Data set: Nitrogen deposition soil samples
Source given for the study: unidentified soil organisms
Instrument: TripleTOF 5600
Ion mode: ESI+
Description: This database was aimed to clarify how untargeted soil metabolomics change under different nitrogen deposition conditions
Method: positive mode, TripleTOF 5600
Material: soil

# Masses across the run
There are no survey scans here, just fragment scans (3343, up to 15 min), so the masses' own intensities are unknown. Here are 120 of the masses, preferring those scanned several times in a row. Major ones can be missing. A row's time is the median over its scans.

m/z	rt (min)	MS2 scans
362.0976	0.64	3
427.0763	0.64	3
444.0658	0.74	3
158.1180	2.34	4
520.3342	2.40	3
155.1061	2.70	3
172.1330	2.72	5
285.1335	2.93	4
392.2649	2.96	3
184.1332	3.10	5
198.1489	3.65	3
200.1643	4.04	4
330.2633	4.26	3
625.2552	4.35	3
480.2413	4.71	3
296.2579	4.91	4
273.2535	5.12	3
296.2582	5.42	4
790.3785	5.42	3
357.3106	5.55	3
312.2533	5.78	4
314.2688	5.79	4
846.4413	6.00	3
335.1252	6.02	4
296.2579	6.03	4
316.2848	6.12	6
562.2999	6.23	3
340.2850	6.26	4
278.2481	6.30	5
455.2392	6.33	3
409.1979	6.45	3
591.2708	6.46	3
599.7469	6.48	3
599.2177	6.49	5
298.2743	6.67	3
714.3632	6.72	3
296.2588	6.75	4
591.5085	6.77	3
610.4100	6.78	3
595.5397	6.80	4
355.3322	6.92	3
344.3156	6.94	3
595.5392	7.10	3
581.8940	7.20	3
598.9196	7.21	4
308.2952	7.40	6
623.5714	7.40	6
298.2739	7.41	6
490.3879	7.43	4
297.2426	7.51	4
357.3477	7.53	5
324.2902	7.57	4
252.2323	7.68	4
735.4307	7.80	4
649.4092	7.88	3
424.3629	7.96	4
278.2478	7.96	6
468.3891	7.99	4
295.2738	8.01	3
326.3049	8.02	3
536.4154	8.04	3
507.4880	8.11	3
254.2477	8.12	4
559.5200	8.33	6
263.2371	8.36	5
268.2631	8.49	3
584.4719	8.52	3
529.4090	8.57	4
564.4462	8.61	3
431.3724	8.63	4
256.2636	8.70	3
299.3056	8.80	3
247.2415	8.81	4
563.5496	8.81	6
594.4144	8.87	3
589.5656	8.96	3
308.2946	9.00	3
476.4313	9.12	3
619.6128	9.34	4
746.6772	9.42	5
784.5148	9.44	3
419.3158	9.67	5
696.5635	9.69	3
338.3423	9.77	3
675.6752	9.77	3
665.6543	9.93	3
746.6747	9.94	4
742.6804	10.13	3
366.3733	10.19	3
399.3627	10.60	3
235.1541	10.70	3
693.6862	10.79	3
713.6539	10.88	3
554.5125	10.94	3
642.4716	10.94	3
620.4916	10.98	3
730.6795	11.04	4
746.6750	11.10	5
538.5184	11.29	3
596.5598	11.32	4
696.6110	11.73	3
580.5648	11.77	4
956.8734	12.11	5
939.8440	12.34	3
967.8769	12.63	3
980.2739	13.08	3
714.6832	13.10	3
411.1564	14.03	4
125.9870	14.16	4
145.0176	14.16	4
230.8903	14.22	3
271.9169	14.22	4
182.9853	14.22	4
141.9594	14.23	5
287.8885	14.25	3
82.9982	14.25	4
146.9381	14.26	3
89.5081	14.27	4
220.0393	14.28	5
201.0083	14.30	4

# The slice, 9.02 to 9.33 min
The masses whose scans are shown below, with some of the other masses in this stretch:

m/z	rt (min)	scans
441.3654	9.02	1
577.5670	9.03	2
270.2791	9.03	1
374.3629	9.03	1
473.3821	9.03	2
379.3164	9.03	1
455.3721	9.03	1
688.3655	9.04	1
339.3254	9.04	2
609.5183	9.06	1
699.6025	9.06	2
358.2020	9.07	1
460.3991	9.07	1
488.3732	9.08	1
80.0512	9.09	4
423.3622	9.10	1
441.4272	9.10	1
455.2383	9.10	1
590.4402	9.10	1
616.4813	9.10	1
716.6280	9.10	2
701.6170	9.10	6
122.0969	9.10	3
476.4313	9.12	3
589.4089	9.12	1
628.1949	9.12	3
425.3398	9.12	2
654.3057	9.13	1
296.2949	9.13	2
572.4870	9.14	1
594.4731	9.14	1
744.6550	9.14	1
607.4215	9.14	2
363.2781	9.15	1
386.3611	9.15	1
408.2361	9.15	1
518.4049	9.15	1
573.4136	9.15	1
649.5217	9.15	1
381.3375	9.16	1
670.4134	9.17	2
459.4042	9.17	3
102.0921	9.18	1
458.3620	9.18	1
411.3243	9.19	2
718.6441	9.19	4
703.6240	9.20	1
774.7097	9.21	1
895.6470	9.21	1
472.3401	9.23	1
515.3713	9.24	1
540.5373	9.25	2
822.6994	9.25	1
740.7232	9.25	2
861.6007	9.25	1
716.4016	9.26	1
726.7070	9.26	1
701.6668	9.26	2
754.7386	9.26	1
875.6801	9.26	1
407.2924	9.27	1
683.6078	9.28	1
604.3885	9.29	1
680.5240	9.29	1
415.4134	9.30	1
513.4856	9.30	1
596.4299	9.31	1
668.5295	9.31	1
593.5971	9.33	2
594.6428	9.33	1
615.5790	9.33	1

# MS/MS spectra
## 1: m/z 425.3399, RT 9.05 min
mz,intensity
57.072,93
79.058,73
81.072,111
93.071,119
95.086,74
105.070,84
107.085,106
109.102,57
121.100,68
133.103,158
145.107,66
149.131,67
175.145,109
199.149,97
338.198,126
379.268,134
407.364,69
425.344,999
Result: Composition C29H45O2+; not identified further. This scan alone may not settle the call.

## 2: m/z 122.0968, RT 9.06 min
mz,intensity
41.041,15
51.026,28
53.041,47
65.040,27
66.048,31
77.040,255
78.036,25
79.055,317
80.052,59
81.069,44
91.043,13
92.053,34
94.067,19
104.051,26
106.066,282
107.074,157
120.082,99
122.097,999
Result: Composition C8H12N+; not identified further. This scan alone may not settle the call.

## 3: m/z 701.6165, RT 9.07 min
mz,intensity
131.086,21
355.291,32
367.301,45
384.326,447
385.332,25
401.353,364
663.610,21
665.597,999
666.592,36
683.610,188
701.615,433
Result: Assigned product ions: 665.597 C44H77N2O2+, 401.353 C26H45N2O+, 384.326 C26H42NO+. Tentatively CCCCCCC(O)CCCCCCCCCCC(=O)NCc1cccc(CNC(=O)CCCCCCCCCCC(O)CCCCCC)c1 or a related isomer (C44H80N2O4, [M+H]+). Likely class: Fatty Acyls.

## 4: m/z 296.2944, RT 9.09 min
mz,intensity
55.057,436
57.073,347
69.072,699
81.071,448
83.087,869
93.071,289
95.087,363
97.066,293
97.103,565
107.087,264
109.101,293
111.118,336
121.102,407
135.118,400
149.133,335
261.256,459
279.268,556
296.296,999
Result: Composition C19H38NO+; not identified further. This scan alone may not settle the call.

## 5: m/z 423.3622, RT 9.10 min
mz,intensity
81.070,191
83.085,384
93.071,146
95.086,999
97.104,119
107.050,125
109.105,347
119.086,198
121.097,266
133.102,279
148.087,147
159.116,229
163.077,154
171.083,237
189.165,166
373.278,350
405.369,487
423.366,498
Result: Fragment formulas: 95.086 C7H11+, 83.085 C6H11+. Best ion formula, uncertain: C30H47O+.

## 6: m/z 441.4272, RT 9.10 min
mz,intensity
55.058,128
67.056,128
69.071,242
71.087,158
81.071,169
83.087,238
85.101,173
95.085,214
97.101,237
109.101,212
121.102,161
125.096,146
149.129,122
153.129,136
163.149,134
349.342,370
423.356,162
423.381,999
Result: Fragments with one fitting formula: 109.101 C8H13+, 97.101 C7H13+, 95.085 C7H11+, 85.101 C6H13+, 69.071 C5H9+.

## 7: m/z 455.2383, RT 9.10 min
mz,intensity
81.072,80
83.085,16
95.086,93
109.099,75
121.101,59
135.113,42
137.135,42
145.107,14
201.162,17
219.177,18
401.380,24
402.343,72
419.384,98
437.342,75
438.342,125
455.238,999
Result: Best ion formula, uncertain: C25H36NaO6+. Another ion of the same compound would help confirm this.

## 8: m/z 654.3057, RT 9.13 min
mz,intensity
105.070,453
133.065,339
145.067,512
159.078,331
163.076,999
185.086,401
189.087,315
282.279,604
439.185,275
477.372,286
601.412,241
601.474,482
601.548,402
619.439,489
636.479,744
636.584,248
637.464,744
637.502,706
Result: Fragments with one fitting formula: 105.070 C8H9+.

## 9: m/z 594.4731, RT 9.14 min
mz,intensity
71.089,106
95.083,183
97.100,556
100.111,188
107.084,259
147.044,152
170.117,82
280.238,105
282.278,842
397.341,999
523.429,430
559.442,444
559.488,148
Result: Fragments with one fitting formula: 100.111 C6H14N+, 97.100 C7H13+.

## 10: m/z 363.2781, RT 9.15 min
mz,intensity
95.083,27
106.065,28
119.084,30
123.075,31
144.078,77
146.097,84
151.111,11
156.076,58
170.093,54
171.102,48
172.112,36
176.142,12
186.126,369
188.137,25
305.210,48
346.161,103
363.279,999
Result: Fragments with one fitting formula: 172.112 C12H14N+, 156.076 C6H10N3O2+, 146.097 C10H12N+, 106.065 C7H8N+.

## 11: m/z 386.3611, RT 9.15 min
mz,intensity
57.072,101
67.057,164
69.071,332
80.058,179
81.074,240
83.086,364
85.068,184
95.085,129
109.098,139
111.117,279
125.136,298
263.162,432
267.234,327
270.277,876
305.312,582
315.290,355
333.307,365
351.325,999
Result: Losses from the precursor: H2O + NH3 to 351.325. Fragments with one fitting formula: 111.117 C8H15+, 83.086 C6H11+, 69.071 C5H9+.

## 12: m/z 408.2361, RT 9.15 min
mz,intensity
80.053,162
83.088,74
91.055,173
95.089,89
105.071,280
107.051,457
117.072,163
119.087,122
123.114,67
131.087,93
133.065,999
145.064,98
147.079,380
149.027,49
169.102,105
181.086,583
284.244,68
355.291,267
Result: Best ion formula, uncertain: C22H34NO6+. Another ion of the same compound would help confirm this.

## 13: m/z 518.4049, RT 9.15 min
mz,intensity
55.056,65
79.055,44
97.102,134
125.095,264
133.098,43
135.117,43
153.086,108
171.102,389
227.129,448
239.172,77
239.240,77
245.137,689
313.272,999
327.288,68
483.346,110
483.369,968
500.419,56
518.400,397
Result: Assigned ions: 483.369 C28H51O6+, 313.272 C19H37O3+, 245.137 C12H21O5+, 227.129 C12H19O4+, 171.102 C9H15O3+, 125.095 C8H13O+. Best ion formula, uncertain: C28H56NO7+.

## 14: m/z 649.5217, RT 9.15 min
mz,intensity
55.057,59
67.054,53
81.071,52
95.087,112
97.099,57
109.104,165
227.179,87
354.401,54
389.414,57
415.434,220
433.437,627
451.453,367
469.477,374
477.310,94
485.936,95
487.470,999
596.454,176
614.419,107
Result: Losses from the precursor: C6H10O5 to 487.470. Fragments with one fitting formula: 95.087 C7H11+, 67.054 C5H7+.

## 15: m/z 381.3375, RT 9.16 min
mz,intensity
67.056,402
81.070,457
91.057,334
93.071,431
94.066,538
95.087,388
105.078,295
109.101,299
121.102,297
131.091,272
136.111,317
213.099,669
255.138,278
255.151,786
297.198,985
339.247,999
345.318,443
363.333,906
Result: Losses from the precursor: 2 H2O to 345.318. Fragments with one fitting formula: 121.102 C9H13+, 109.101 C8H13+, 94.066 C6H8N+, 81.070 C6H9+.

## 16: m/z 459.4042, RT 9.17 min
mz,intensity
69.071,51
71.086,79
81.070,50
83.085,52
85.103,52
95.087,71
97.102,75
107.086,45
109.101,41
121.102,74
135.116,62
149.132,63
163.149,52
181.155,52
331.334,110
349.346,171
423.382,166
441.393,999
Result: Fragment formulas: 441.393 C27H53O4+, 423.382 C27H51O3+, 349.346 C24H45O+, 331.334 C24H43+, 97.102 C7H13+, 71.086 C5H11+. Likely the lipid MG 24:0;O (C27H54O5, [M+H]+).

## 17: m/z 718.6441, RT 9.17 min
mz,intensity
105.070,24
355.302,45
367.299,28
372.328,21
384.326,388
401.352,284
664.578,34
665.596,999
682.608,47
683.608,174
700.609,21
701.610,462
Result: Peaks explained: 665.596 C44H77N2O2+, 401.352 C26H45N2O+, 384.326 C26H42NO+. Ion C44H84N3O4+, likely [M+NH4]+ of C44H80N2O4; structure open.

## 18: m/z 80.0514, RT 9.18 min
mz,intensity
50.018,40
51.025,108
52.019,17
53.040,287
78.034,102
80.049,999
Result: Composition C5H6N+; not identified further.

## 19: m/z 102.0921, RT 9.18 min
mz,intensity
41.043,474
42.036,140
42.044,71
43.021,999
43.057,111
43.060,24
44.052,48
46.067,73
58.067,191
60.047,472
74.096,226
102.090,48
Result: Best ion formula, uncertain: C5H12NO+. May be an in-source fragment. Some main peaks are unassigned, so the spectrum may be mixed.

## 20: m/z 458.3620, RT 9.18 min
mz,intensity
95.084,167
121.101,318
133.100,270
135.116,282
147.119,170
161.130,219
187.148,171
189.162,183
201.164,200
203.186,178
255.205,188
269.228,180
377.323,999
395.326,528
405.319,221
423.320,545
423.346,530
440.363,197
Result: Fragments with one fitting formula: 121.101 C9H13+.

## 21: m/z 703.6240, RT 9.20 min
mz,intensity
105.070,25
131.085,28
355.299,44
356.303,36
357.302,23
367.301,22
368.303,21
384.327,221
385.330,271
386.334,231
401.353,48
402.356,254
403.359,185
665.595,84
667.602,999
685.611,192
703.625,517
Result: Losses from the precursor: H2O to 685.611, 2 H2O to 667.602.

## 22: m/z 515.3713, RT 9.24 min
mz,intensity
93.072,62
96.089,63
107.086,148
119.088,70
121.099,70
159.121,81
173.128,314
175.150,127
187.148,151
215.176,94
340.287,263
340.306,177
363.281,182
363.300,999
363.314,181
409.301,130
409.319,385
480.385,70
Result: Peaks explained: 187.148 C14H19+, 107.086 C8H11+. Best ion formula, uncertain: C32H51O5+. Some main peaks are unassigned, so the spectrum may be mixed.

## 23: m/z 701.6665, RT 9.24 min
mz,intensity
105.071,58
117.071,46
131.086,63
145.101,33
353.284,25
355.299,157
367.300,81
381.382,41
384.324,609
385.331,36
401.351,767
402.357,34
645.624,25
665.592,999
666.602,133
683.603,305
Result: Fragments with one fitting formula: 131.086 C10H11+, 105.071 C8H9+.

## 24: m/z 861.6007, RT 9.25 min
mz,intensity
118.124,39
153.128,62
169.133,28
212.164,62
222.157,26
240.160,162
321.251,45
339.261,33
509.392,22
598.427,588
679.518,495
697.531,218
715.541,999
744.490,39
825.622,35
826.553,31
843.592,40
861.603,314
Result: Losses from the precursor: C6H10O4 to 715.541. Fragments with one fitting formula: 153.128 C10H17O+.

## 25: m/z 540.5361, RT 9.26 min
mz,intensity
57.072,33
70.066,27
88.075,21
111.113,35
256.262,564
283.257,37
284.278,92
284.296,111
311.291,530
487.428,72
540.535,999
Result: Best ion formula, uncertain: C34H70NO3+. The call may need more than this one scan.

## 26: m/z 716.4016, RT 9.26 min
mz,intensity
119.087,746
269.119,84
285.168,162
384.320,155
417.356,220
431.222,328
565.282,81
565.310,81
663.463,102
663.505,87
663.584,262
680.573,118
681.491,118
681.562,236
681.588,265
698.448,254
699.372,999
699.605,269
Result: Ranked ion formulas (unconfirmed): C46H52F2N3O2+ 0.22. Losses from the precursor: NH3 to 699.372.

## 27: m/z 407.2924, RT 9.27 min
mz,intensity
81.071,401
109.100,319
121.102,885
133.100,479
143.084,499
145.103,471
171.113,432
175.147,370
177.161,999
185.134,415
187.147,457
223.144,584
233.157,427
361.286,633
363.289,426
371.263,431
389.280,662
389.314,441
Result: Losses from the precursor: CH2O2 to 361.286. Fragments with one fitting formula: 121.102 C9H13+, 81.071 C6H9+.

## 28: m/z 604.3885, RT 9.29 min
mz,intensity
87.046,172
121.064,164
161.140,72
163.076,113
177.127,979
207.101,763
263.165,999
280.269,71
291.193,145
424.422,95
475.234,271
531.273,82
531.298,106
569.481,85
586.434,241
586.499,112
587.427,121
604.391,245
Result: Peaks explained: 263.165 C16H23O3+, 177.127 C12H17O+. Tentatively Cc1cc(CCC(=O)OCCOCCOCCOC(=O)CCc2cc(C)c(O)c(C(C)(C)C)c2)cc(C(C)(C)C)c1O (C34H50O8, [M+NH4]+). Likely class: Benzene and substituted derivatives.
Ranked candidates for C34H50O8 [M+NH4]+:
Cc1cc(CCC(=O)OCCOCCOCCOC(=O)CCc2cc(C)c(O)c(C(C)(C)C)c2)cc(C(C)(C)C)c1O, p=53%
Cc1cc(O)c(C(C)(C)C)cc1CCC(=O)OCCOCCOCCOC(=O)CCc1cc(C(C)(C)C)c(O)cc1C, p=5%
none of these, p=42%

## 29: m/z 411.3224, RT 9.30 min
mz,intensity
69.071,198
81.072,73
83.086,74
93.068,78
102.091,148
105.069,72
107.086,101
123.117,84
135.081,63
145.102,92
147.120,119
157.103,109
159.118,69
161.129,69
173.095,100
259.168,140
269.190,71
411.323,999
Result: Fragments with one fitting formula: 145.102 C11H13+, 123.117 C9H15+, 107.086 C8H11+, 83.086 C6H11+, 69.071 C5H9+.

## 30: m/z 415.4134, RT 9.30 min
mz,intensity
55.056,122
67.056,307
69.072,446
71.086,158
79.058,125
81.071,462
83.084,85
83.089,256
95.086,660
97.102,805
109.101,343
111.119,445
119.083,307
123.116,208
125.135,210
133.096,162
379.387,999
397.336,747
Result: Fragments with one fitting formula: 133.096 C5H13N2O2+, 109.101 C8H13+, 97.102 C7H13+, 95.086 C7H11+, 81.071 C6H9+.

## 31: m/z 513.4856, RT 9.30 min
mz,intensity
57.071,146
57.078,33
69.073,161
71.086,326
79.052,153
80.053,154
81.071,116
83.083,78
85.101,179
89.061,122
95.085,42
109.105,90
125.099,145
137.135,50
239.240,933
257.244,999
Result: Composition C32H65O4+; not identified further. This scan alone may not settle the call. Some main peaks are unassigned, so the spectrum may be mixed.

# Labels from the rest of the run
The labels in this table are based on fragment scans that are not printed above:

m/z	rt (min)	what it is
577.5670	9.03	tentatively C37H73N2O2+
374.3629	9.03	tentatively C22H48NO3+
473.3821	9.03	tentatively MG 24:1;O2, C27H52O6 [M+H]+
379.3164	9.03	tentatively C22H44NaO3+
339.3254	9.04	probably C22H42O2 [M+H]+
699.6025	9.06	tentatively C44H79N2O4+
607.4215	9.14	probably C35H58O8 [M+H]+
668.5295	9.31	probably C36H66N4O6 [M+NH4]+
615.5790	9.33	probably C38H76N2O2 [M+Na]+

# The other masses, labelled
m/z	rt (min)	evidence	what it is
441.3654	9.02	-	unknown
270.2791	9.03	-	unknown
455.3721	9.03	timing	probably [M+H-H2O]+ of the molecule that gives 473.3821 (tentatively MG 24:1;O2)
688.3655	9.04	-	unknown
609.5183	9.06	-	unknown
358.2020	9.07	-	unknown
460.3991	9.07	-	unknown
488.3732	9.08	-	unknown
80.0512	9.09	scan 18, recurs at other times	probably C5H6N+ (perhaps background, or a peak's tail)
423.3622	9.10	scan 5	tentatively C30H47O+
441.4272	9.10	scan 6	unknown
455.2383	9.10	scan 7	tentatively C25H36NaO6+
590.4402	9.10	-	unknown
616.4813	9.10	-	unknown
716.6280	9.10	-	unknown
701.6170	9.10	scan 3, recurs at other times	tentatively CCCCCCC(O)CCCCCCCCCCC(=O)NCc1cccc(CNC(=O)CCCCCCCCCCC(O)CCCCCC)c1 or an isomer, C44H80N2O4 [M+H]+, usually a lab contaminant (perhaps background, or a peak's tail)
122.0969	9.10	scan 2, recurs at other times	probably C8H12N+ (perhaps background, or a peak's tail)
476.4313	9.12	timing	probably [M+NH4]+ of the molecule that gives 459.4042 (likely MG 24:0;O)
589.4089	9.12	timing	probably [M+H-H2O]+ of the molecule that gives 607.4215 (C35H58O8)
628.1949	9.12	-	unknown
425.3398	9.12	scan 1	probably C29H45O2+
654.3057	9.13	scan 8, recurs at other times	unknown (perhaps background, or a peak's tail)
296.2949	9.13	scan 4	probably C19H38NO+
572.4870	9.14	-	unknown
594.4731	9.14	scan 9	unknown
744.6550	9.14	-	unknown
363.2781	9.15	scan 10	unknown
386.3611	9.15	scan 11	unknown
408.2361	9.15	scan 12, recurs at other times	tentatively C22H34NO6+ (perhaps background, or a peak's tail)
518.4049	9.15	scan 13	tentatively C28H56NO7+
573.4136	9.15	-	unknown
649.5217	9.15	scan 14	unknown
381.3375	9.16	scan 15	unknown
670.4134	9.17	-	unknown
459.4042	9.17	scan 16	likely MG 24:0;O, C27H54O5 [M+H]+
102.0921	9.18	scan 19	tentatively C5H12NO+ (the spectrum may be mixed)
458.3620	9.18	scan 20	unknown
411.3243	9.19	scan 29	unknown
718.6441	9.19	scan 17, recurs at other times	probably C44H80N2O4 [M+NH4]+ (perhaps background, or a peak's tail)
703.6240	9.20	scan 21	unknown
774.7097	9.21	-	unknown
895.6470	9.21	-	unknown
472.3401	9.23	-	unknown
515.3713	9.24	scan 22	tentatively C32H51O5+ (the spectrum may be mixed)
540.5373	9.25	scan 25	tentatively C34H70NO3+
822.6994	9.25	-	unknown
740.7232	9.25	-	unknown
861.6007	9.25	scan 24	unknown
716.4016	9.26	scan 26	unknown
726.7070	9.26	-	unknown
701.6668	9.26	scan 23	unknown
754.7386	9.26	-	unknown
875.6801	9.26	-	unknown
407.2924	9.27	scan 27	unknown
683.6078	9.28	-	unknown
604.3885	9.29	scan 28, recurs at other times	tentatively Cc1cc(CCC(=O)OCCOCCOCCOC(=O)CCc2cc(C)c(O)c(C(C)(C)C)c2)cc(C(C)(C)C)c1O, C34H50O8 [M+NH4]+, usually a lab contaminant (perhaps background, or a peak's tail)
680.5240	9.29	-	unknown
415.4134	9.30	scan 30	unknown
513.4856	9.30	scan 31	probably C32H65O4+ (the spectrum may be mixed)
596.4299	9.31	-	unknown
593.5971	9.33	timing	probably [M+H]+ of the molecule that gives 615.5790 (C38H76N2O2)
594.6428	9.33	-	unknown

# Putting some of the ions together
- At 9.03 min, 2 masses probably come from one molecule, tentatively MG 24:1;O2 (C27H52O6): 473.3821 [M+H]+ and 455.3721 [M+H-H2O]+.
- At 9.14 min, 2 masses probably come from one molecule, C35H58O8: 607.4215 [M+H]+ and 589.4089 [M+H-H2O]+.
- At 9.17 min, 2 masses probably come from one molecule, likely MG 24:0;O (C27H54O5): 459.4042 [M+H]+ and 476.4313 [M+NH4]+.
- At 9.33 min, 2 masses probably come from one molecule, C38H76N2O2: 615.5790 [M+Na]+ and 593.5971 [M+H]+.